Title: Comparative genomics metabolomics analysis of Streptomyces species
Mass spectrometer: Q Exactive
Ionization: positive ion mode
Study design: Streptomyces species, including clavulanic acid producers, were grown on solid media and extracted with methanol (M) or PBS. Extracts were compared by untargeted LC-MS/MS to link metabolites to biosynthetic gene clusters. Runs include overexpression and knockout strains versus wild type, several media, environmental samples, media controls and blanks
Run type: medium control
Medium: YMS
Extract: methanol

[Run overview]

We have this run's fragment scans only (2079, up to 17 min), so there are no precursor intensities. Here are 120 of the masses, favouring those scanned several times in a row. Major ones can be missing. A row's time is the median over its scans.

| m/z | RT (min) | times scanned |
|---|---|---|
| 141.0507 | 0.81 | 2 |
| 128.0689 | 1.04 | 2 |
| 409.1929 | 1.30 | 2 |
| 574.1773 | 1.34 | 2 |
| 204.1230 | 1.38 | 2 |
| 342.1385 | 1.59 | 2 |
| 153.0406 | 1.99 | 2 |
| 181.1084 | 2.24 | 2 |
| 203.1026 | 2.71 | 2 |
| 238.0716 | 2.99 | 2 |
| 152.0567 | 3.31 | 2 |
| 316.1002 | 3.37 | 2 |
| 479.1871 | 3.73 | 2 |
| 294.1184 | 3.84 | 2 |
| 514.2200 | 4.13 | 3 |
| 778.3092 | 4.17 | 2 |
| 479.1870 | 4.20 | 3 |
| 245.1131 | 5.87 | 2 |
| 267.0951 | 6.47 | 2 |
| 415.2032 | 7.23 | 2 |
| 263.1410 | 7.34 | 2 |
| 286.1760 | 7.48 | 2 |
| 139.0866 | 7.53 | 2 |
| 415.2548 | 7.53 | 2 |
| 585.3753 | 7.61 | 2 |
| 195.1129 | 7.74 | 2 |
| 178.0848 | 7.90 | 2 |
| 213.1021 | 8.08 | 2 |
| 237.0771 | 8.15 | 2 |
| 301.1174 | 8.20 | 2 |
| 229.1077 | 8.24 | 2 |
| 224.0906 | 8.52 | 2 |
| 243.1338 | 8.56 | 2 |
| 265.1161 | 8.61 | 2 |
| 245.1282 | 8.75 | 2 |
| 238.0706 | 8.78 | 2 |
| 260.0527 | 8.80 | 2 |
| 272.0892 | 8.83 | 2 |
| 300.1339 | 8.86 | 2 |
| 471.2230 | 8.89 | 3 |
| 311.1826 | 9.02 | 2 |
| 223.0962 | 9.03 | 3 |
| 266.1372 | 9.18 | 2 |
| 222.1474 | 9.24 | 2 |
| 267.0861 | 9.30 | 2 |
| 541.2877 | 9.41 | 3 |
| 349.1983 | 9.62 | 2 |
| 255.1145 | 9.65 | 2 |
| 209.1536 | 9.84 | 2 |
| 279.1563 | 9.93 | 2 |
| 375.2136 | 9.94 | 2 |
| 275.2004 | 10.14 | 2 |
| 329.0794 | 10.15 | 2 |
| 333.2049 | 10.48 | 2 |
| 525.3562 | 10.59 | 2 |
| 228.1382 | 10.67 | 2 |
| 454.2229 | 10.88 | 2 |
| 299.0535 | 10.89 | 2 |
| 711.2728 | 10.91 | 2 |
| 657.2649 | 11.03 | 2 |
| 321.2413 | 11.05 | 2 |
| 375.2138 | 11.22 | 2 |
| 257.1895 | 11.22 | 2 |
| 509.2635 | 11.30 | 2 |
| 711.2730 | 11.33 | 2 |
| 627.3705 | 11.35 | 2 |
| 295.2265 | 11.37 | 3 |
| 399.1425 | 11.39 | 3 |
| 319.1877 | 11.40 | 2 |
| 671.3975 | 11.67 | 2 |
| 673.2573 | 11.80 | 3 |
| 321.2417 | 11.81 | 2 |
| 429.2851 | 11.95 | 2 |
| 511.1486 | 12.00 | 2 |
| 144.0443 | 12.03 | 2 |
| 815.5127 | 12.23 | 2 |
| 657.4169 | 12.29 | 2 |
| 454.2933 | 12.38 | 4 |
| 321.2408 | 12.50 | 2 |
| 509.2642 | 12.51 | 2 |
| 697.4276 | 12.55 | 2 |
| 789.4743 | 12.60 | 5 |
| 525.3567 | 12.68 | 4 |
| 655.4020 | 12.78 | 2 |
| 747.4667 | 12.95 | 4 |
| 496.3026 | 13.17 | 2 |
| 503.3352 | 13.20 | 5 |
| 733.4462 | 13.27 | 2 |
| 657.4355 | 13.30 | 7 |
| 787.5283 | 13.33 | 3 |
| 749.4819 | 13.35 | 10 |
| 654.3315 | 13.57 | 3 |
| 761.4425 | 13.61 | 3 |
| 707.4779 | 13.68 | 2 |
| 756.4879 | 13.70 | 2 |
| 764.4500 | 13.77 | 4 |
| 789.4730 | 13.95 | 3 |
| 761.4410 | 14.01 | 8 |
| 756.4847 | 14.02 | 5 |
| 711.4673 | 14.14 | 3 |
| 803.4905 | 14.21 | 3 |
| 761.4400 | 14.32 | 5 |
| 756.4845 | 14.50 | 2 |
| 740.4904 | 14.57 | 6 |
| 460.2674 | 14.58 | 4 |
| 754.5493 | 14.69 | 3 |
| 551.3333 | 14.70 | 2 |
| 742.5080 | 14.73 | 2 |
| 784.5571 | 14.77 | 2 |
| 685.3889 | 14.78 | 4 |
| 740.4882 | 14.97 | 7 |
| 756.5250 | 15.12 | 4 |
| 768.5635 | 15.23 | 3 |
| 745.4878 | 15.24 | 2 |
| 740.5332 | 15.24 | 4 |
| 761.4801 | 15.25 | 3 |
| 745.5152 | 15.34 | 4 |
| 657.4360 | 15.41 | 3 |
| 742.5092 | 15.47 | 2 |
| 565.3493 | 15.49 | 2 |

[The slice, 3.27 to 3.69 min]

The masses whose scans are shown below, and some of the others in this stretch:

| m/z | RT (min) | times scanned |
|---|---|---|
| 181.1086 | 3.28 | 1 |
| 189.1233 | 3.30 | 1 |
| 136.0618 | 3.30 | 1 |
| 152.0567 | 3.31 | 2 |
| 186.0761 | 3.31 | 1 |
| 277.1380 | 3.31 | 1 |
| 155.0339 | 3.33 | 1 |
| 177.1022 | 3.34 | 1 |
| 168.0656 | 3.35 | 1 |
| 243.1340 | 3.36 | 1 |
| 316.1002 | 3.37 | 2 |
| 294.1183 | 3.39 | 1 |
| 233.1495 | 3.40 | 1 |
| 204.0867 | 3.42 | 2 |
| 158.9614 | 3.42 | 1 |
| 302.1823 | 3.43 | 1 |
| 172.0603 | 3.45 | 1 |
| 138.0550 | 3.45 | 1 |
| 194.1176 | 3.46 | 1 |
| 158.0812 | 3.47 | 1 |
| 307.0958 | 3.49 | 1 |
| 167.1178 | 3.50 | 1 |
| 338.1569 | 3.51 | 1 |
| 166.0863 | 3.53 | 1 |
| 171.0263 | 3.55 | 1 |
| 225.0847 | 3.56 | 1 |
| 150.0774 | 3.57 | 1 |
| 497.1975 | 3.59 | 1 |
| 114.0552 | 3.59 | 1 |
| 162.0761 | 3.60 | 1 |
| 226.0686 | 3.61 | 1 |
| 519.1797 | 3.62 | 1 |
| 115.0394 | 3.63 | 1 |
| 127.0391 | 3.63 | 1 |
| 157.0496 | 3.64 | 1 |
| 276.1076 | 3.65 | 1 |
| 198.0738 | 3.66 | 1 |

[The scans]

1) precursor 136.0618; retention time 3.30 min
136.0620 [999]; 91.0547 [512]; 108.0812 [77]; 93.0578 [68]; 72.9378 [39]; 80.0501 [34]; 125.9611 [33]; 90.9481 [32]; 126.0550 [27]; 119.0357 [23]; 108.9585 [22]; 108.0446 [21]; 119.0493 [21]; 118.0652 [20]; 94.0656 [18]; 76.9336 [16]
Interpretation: Composition C5H6N5+; not identified further. This scan alone may not settle the call.

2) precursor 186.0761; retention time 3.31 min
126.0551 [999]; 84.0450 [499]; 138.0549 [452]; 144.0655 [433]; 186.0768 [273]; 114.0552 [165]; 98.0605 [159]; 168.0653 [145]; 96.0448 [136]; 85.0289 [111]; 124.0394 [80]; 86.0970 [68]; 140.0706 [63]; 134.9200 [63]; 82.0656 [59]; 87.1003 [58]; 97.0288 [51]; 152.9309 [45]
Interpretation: Composition C8H12NO4+; not identified further.
Peaks: 186.0768 C8H12NO4+ (precursor) | 168.0653 C8H10NO3+ | 144.0655 C6H10NO3+ | 140.0706 C7H10NO2+ | 138.0549 C7H8NO2+ | 126.0551 C6H8NO2+ | 124.0394 C6H6NO2+ | 114.0552 C5H8NO2+ | 98.0605 C5H8NO+ | 97.0288 C5H5O2+ | 96.0448 C5H6NO+ | 86.0970 C5H12N+ | 85.0289 C4H5O2+ | 84.0450 C4H6NO+ | 82.0656 C5H8N+

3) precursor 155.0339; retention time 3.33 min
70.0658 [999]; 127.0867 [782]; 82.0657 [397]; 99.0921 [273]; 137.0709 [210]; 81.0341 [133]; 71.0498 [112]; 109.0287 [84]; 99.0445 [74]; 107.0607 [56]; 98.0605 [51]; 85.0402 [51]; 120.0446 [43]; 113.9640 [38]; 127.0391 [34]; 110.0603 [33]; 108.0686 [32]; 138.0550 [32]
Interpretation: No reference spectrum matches. Formula: undetermined. Neutral losses: C2H2O3 to 81.0341. By mass alone: 109.0287 C6H5O2+, 99.0445 C5H7O2+, 85.0402 C3H5N2O+, 81.0341 C5H5O+.

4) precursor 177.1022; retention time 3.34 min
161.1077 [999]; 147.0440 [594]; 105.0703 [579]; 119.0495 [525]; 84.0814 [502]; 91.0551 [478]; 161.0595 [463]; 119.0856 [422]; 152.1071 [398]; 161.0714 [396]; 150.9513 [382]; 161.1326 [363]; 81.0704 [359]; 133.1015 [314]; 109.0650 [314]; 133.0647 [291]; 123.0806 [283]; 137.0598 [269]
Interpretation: Best ion formula, uncertain: C10H13N2O+.
Peaks: 161.0714 C9H9N2O+ | 133.0647 C9H9O+ | 123.0806 C8H11O+ | 119.0856 C9H11+ | 119.0495 C8H7O+ | 109.0650 C7H9O+ | 105.0703 C8H9+ | 91.0551 C7H7+ | 84.0814 C5H10N+ | 81.0704 C6H9+

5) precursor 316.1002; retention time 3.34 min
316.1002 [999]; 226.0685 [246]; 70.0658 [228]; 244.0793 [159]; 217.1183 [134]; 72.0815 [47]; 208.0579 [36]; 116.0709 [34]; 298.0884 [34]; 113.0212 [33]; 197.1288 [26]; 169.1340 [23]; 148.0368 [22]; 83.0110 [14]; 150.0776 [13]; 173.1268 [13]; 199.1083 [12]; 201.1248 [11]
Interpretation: [M+Na]+ of C11H19NO8; probably N-Acetylmuramic Acid, CC(=O)NC1C(O)OC(CO)C(O)C1OC(C)C(=O)O or a near isomer. Class: Organooxygen compounds.
Peaks: 316.1002 C11H19NNaO8+ (precursor) | 244.0793 C8H15NNaO6+ | 226.0685 C8H13NNaO5+ | 208.0579 C8H11NNaO4+ | 148.0368 C6H7NNaO2+ | 116.0709 C5H10NO2+ | 113.0212 C3H6NaO3+ | 83.0110 C2H4NaO2+ | 72.0815 C4H10N+ | 70.0658 C4H8N+
Ranked candidates for C11H19NO8 [M+Na]+: N-Acetylmuramic Acid, CC(=O)NC1C(O)OC(CO)C(O)C1OC(C)C(=O)O: 0.62 | CC(=O)NC1C(O)OC(CO)C(O)C1OC(=O)C(C)O: 0.04 | 2-Acetamido-4-O-(1-carboxyethyl)-2-deoxyglucose, CC(=O)NC1C(O)OC(CO)C(OC(C)C(=O)O)C1O: 0.04 | other: 0.30

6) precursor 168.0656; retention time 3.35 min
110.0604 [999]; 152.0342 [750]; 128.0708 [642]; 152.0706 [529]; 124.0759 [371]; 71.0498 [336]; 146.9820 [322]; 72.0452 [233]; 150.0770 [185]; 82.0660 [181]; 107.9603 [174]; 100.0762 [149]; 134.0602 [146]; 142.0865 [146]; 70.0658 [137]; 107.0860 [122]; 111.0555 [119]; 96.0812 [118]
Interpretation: Composition C8H10NO3+; not identified further. This scan alone may not settle the call.
Peaks: 152.0342 C7H6NO3+ | 124.0759 C7H10NO+ | 110.0604 C6H8NO+ | 96.0812 C6H10N+ | 82.0660 C5H8N+ | 72.0452 C3H6NO+ | 71.0498 C4H7O+ | 70.0658 C4H8N+

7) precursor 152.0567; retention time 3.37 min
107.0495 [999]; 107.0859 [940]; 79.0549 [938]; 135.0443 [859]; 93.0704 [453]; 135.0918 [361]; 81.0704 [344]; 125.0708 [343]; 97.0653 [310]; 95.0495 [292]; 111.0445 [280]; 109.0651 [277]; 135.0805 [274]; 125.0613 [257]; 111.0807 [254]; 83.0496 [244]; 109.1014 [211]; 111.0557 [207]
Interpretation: Best ion formula, uncertain: C5H6N5O+. Much of the strong signal is not assigned to this ion.

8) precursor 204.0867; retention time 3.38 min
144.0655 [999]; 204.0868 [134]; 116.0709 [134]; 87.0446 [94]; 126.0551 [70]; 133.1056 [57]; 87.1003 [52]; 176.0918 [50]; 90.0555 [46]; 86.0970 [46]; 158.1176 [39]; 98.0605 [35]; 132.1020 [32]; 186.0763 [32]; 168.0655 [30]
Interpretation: Composition C8H14NO5+; not identified further.
Peaks: 204.0868 C8H14NO5+ (precursor) | 176.0918 C7H14NO4+ | 144.0655 C6H10NO3+ | 126.0551 C6H8NO2+ | 116.0709 C5H10NO2+ | 90.0555 C3H8NO2+ | 87.0446 C4H7O2+ | 86.0970 C5H12N+

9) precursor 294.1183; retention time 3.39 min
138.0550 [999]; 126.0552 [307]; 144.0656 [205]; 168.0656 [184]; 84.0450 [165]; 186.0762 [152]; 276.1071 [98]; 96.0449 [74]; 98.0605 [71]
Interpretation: Elutes with scan 5, and the two masses fit one molecule, C11H19NO8, as [M+Na]+ there and [M+H]+ here. Level 2: N-Acetylmuramic Acid | C11H19NO8 | [M+H]+ | CC(=O)NC1C(O)OC(CO)C(O)C1OC(C)C(=O)O.
Peaks: 186.0762 C8H12NO4+ | 168.0656 C8H10NO3+ | 144.0656 C6H10NO3+ | 138.0550 C7H8NO2+ | 126.0552 C6H8NO2+ | 98.0605 C5H8NO+ | 96.0449 C5H6NO+ | 84.0450 C4H6NO+

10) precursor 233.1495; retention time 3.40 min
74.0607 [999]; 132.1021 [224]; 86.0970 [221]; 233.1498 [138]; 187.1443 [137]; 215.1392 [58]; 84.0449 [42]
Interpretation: C10H21N2O4+; most likely C10H20N2O4 as [M+H]+. No structure assigned.
Peaks: 233.1498 C10H21N2O4+ (precursor) | 215.1392 C10H19N2O3+ | 187.1443 C9H19N2O2+ | 132.1021 C6H14NO2+ | 86.0970 C5H12N+ | 84.0449 C4H6NO+ | 74.0607 C3H8NO+

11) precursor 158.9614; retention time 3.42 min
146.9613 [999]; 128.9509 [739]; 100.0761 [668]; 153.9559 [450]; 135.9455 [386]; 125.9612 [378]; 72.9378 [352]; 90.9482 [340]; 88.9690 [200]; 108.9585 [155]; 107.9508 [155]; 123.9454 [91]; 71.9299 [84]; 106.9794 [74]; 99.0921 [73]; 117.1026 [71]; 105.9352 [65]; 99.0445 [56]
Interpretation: Reads as salt cluster ion.

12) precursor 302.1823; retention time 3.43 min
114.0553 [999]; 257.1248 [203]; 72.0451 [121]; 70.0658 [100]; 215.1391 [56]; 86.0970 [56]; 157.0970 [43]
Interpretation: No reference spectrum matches. Formula: undetermined. Neutral losses: C2H7N to 257.1248. By mass alone: 114.0553 C5H8NO2+, 86.0970 C5H12N+.

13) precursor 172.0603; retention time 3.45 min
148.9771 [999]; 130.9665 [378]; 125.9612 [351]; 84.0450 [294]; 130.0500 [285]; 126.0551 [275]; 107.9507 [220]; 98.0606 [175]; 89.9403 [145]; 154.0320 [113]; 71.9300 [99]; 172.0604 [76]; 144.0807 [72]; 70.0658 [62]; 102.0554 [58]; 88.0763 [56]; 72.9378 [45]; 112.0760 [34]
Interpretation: Best ion formula, uncertain: C7H10NO4+. Much of the strong signal is not assigned to this ion.

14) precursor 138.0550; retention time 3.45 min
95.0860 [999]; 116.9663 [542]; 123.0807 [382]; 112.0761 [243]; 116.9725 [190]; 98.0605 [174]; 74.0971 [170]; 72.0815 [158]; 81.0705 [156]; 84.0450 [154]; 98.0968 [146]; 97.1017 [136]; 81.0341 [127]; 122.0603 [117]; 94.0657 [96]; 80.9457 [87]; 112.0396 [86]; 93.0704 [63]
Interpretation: Best ion formula, uncertain: C7H8NO2+. Much of the strong signal is not assigned to this ion.

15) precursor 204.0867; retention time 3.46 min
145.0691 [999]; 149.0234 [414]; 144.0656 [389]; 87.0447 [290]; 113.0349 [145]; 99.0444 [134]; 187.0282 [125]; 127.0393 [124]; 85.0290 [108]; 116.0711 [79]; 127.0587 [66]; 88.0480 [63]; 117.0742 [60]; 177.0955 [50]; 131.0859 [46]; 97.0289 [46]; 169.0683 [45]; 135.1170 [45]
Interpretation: Composition C8H14NO5+; not identified further. This scan alone may not settle the call. Much of the strong signal is not assigned to this ion.

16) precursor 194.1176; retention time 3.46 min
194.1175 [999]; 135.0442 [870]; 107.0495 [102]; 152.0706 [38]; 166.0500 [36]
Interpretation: [M]+ of C11H16NO2; a weak lead is (4-carboxyphenyl)methyl-trimethylazanium, C[N+](C)(C)Cc1ccc(C(=O)O)cc1 or something close to it.
Peaks: 194.1175 C11H16NO2+ (precursor) | 152.0706 C8H10NO2+ | 135.0442 C8H7O2+ | 107.0495 C7H7O+
Ranked candidates for C11H16NO2 [M]+: (4-carboxyphenyl)methyl-trimethylazanium, C[N+](C)(C)Cc1ccc(C(=O)O)cc1: 0.33 | (3-carboxyphenyl)methyl-trimethylazanium, C[N+](C)(C)Cc1cccc(C(=O)O)c1: 0.06 | other: 0.61

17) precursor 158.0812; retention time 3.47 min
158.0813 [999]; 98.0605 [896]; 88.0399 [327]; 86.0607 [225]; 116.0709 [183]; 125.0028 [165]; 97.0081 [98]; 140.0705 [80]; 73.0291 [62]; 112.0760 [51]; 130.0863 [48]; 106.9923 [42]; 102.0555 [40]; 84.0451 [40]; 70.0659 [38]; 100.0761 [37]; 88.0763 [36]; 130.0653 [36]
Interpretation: Composition C7H12NO3+; not identified further.
Peaks: 158.0813 C7H12NO3+ (precursor) | 140.0705 C7H10NO2+ | 130.0863 C6H12NO2+ | 116.0709 C5H10NO2+ | 112.0760 C6H10NO+ | 102.0555 C4H8NO2+ | 100.0761 C5H10NO+ | 98.0605 C5H8NO+ | 88.0763 C4H10NO+ | 88.0399 C3H6NO2+ | 86.0607 C4H8NO+ | 84.0451 C4H6NO+ | 73.0291 C3H5O2+ | 70.0659 C4H8N+

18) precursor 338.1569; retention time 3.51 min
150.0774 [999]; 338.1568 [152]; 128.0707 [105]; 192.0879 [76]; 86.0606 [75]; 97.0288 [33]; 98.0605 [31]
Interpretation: C13H20N7O4+; most likely C13H19N7O4 as [M+H]+. No structure assigned. Class: Purine nucleosides.
Peaks: 338.1568 C13H20N7O4+ (precursor) | 192.0879 C8H10N5O+ | 150.0774 C6H8N5+ | 128.0707 C6H10NO2+ | 86.0606 C4H8NO+

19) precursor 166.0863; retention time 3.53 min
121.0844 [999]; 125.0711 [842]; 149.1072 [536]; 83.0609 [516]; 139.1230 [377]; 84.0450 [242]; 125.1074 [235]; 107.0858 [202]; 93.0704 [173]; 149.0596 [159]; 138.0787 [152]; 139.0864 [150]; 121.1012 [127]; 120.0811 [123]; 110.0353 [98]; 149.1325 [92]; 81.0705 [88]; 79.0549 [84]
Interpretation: C9H12NO2+; most likely C9H11NO2 as [M+H]+. No structure assigned. Much of the strong signal is not assigned to this ion.

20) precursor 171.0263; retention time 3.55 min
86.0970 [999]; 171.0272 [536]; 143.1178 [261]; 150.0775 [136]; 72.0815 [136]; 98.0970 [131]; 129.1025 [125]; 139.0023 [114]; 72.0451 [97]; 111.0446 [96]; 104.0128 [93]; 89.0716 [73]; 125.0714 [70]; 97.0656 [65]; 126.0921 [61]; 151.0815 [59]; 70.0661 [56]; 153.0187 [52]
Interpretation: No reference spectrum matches. Formula: undetermined.

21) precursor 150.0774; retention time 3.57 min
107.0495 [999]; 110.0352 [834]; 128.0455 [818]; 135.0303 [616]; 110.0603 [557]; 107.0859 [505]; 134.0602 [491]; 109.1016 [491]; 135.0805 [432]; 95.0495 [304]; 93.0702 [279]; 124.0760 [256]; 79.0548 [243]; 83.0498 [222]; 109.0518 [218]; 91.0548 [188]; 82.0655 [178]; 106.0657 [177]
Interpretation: Best ion formula, uncertain: C6H8N5+. This scan alone may not settle the call. Much of the strong signal is not assigned to this ion.

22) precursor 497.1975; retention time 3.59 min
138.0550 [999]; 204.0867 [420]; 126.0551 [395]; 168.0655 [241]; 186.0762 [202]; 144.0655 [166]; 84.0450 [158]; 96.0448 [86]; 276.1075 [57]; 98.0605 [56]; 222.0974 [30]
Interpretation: [M+H]+ of (NAG)(NAM)-None (C19H32N2O13); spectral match. CC(=O)NC1C(OC2C(CO)OC(O)C(NC(C)=O)C2OC(C)C(=O)O)OC(CO)C(O)C1O. Compound class: Organooxygen compounds.
Peaks: 276.1075 C11H18NO7+ from *C1C(CO)OC(O)C(NC(C)=O)C1OC(C)C(=O)O | 204.0867 C8H14NO5+ HexNAc oxonium | 186.0762 C8H12NO4+ | 168.0655 C8H10NO3+ | 144.0655 C6H10NO3+ | 138.0550 C7H8NO2+ | 126.0551 C6H8NO2+ | 98.0605 C5H8NO+ | 84.0450 C4H6NO+

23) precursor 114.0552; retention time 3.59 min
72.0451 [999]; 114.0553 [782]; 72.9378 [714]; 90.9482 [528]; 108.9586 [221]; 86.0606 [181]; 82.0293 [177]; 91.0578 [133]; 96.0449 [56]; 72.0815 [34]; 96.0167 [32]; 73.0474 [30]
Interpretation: Composition C5H8NO2+; not identified further. This scan alone may not settle the call.

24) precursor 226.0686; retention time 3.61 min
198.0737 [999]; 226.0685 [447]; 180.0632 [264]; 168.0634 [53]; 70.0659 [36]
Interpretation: Best ion formula, uncertain: C8H13NNaO5+.
Peaks: 226.0685 C8H13NNaO5+ (precursor) | 198.0737 C7H13NNaO4+ | 180.0632 C7H11NNaO3+ | 168.0634 C6H11NNaO3+
Ranked candidates for C8H13NO5 [M+Na]+: CC(C(=O)O)N1CC(O)CC1C(=O)O: 0.18 | other: 0.82

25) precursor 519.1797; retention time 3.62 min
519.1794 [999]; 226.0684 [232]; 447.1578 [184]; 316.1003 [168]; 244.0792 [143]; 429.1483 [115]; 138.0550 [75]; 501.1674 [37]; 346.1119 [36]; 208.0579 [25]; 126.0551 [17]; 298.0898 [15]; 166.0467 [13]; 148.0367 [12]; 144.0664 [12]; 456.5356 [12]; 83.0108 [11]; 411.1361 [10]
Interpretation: Appears at about the same time as scan 22, and together they fit one molecule, C19H32N2O13, as [M+H]+ there and [M+Na]+ here. Likely (NAG)(NAM)-None, CC(=O)NC1C(OC2C(CO)OC(O)C(NC(C)=O)C2OC(C)C(=O)O)OC(CO)C(O)C1O (C19H32N2O13, [M+Na]+). Class: Organooxygen compounds.
Peaks: 519.1794 C19H32N2NaO13+ (precursor) | 447.1578 C16H28N2NaO11+ | 429.1483 C16H26N2NaO10+ | 346.1119 C12H21NNaO9+ | 316.1003 C11H19NNaO8+ | 298.0898 C11H17NNaO7+ | 244.0792 C8H15NNaO6+ | 226.0684 C8H13NNaO5+ | 208.0579 C8H11NNaO4+ | 166.0467 C6H9NNaO3+ | 148.0367 C6H7NNaO2+ | 144.0664 C6H10NO3+ | 138.0550 C7H8NO2+ | 126.0551 C6H8NO2+ | 83.0108 C2H4NaO2+
Ranked candidates for C19H32N2O13 [M+Na]+: (NAG)(NAM)-None, CC(=O)NC1C(OC2C(CO)OC(O)C(NC(C)=O)C2OC(C)C(=O)O)OC(CO)C(O)C1O: 0.75 | CC(=O)NC(C=O)C(OC(C)C(=O)O)C(OC1OC(CO)C(O)C(O)C1NC(C)=O)C(O)CO: 0.10 | beta-MurNAc-(1->4)-GlcpNAc, CC(=O)NC1C(O)OC(CO)C(OC2OC(CO)C(O)C(OC(C)C(=O)O)C2NC(C)=O)C1O: 0.03 | other: 0.12

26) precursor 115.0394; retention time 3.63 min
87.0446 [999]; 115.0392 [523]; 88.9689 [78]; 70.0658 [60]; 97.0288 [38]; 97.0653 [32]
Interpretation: Best ion formula, uncertain: C5H7O3+. This scan alone may not settle the call.
Peaks: 115.0392 C5H7O3+ (precursor) | 87.0446 C4H7O2+

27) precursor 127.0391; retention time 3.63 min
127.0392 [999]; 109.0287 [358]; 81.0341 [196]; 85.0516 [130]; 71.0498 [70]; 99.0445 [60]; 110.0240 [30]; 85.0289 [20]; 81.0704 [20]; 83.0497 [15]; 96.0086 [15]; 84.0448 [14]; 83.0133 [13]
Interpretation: Composition C6H7O3+; not identified further.
Peaks: 127.0392 C6H7O3+ (precursor) | 109.0287 C6H5O2+ | 99.0445 C5H7O2+ | 85.0289 C4H5O2+ | 83.0497 C5H7O+ | 81.0341 C5H5O+ | 71.0498 C4H7O+

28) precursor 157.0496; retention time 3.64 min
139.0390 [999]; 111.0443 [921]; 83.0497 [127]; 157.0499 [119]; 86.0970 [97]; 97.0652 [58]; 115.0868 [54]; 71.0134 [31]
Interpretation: C7H9O4+; most likely C7H8O4 as [M+H]+. No structure assigned.
Peaks: 157.0499 C7H9O4+ (precursor) | 139.0390 C7H7O3+ | 111.0443 C6H7O2+ | 83.0497 C5H7O+

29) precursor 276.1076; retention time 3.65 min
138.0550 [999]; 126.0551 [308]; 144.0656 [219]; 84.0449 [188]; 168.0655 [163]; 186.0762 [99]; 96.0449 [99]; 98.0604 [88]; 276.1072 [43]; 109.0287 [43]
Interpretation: Composition C11H18NO7+; not identified further. Class: Organooxygen compounds.
Peaks: 276.1072 C11H18NO7+ (precursor) | 186.0762 C8H12NO4+ | 168.0655 C8H10NO3+ | 144.0656 C6H10NO3+ | 138.0550 C7H8NO2+ | 126.0551 C6H8NO2+ | 109.0287 C6H5O2+ | 98.0604 C5H8NO+ | 96.0449 C5H6NO+ | 84.0449 C4H6NO+

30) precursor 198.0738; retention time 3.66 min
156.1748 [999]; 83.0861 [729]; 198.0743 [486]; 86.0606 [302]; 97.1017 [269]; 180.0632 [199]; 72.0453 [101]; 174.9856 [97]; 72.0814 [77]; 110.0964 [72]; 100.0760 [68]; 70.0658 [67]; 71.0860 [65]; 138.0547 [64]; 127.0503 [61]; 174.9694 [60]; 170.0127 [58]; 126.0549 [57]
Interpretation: Best ion formula, uncertain: C7H13NNaO4+. This ion alone may not settle the call.
Peaks: 198.0743 C7H13NNaO4+ (precursor) | 180.0632 C7H11NNaO3+ | 138.0547 C7H8NO2+ | 126.0549 C6H8NO2+ | 100.0760 C5H10NO+ | 86.0606 C4H8NO+ | 83.0861 C6H11+ | 72.0814 C4H10N+ | 72.0453 C3H6NO+ | 71.0860 C5H11+ | 70.0658 C4H8N+

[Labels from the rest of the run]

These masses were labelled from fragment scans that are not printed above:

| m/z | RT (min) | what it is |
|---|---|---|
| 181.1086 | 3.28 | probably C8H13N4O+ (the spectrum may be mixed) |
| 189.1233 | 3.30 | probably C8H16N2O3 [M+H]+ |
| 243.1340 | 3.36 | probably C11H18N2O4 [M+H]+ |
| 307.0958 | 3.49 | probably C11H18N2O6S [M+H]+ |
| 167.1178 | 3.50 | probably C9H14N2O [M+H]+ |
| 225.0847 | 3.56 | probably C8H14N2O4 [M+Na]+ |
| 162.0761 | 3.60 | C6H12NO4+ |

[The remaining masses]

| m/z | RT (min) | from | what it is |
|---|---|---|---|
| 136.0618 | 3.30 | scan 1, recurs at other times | probably C5H6N5+ (perhaps background, or a peak's tail) |
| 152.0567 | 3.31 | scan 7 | tentatively C5H6N5O+ (the spectrum may be mixed) |
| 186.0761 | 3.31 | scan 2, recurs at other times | C8H12NO4+ (perhaps background, or a peak's tail) |
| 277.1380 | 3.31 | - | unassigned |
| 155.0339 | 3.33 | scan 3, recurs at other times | unassigned (perhaps background, or a peak's tail) |
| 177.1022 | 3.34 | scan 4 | tentatively C10H13N2O+ |
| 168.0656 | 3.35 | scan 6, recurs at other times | probably C8H10NO3+ (perhaps background, or a peak's tail) |
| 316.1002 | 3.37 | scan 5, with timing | probably [M+Na]+ of the molecule that gives 294.1183 (putatively N-Acetylmuramic Acid) |
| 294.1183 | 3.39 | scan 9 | putatively N-Acetylmuramic Acid, C11H19NO8 [M+H]+ |
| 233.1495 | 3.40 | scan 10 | probably C10H20N2O4 [M+H]+ |
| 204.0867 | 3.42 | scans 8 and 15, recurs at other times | C8H14NO5+ (perhaps background, or a peak's tail) |
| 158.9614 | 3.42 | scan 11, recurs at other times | probably a salt cluster ion (perhaps background, or a peak's tail) |
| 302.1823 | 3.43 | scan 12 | unassigned |
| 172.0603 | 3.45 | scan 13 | tentatively C7H10NO4+ (the spectrum may be mixed) |
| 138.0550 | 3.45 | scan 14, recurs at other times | tentatively C7H8NO2+ (the spectrum may be mixed) (perhaps background, or a peak's tail) |
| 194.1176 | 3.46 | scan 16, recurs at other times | tentatively (4-carboxyphenyl)methyl-trimethylazanium or an isomer, C11H16NO2 [M]+, usually a lab contaminant (perhaps background, or a peak's tail) |
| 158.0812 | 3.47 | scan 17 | C7H12NO3+ |
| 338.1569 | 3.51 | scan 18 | probably C13H19N7O4 [M+H]+ |
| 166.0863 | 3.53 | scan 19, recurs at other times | probably C9H11NO2 [M+H]+ (the spectrum may be mixed) (perhaps background, or a peak's tail) |
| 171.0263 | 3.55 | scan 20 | unassigned |
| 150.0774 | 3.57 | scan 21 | tentatively C6H8N5+ (the spectrum may be mixed) |
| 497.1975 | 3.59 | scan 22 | putatively (NAG)(NAM)-None, C19H32N2O13 [M+H]+ |
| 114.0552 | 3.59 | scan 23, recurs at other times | probably C5H8NO2+ (perhaps background, or a peak's tail) |
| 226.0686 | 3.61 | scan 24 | tentatively C8H13NNaO5+ |
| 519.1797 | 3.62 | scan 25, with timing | probably [M+Na]+ of the molecule that gives 497.1975 (putatively (NAG)(NAM)-None) |
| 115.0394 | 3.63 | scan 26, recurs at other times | tentatively C5H7O3+ (perhaps background, or a peak's tail) |
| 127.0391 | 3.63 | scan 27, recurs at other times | C6H7O3+ (perhaps background, or a peak's tail) |
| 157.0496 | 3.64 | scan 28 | probably C7H8O4 [M+H]+ |
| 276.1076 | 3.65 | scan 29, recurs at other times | C11H18NO7+ (perhaps background, or a peak's tail) |
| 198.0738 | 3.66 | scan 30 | tentatively C7H13NNaO4+ |

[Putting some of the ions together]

- At 3.39 min, 2 masses probably come from one molecule, putatively N-Acetylmuramic Acid (C11H19NO8): 294.1183 [M+H]+ and 316.1002 [M+Na]+.
- At 3.59 min, 2 masses probably come from one molecule, putatively (NAG)(NAM)-None (C19H32N2O13): 497.1975 [M+H]+ and 519.1797 [M+Na]+.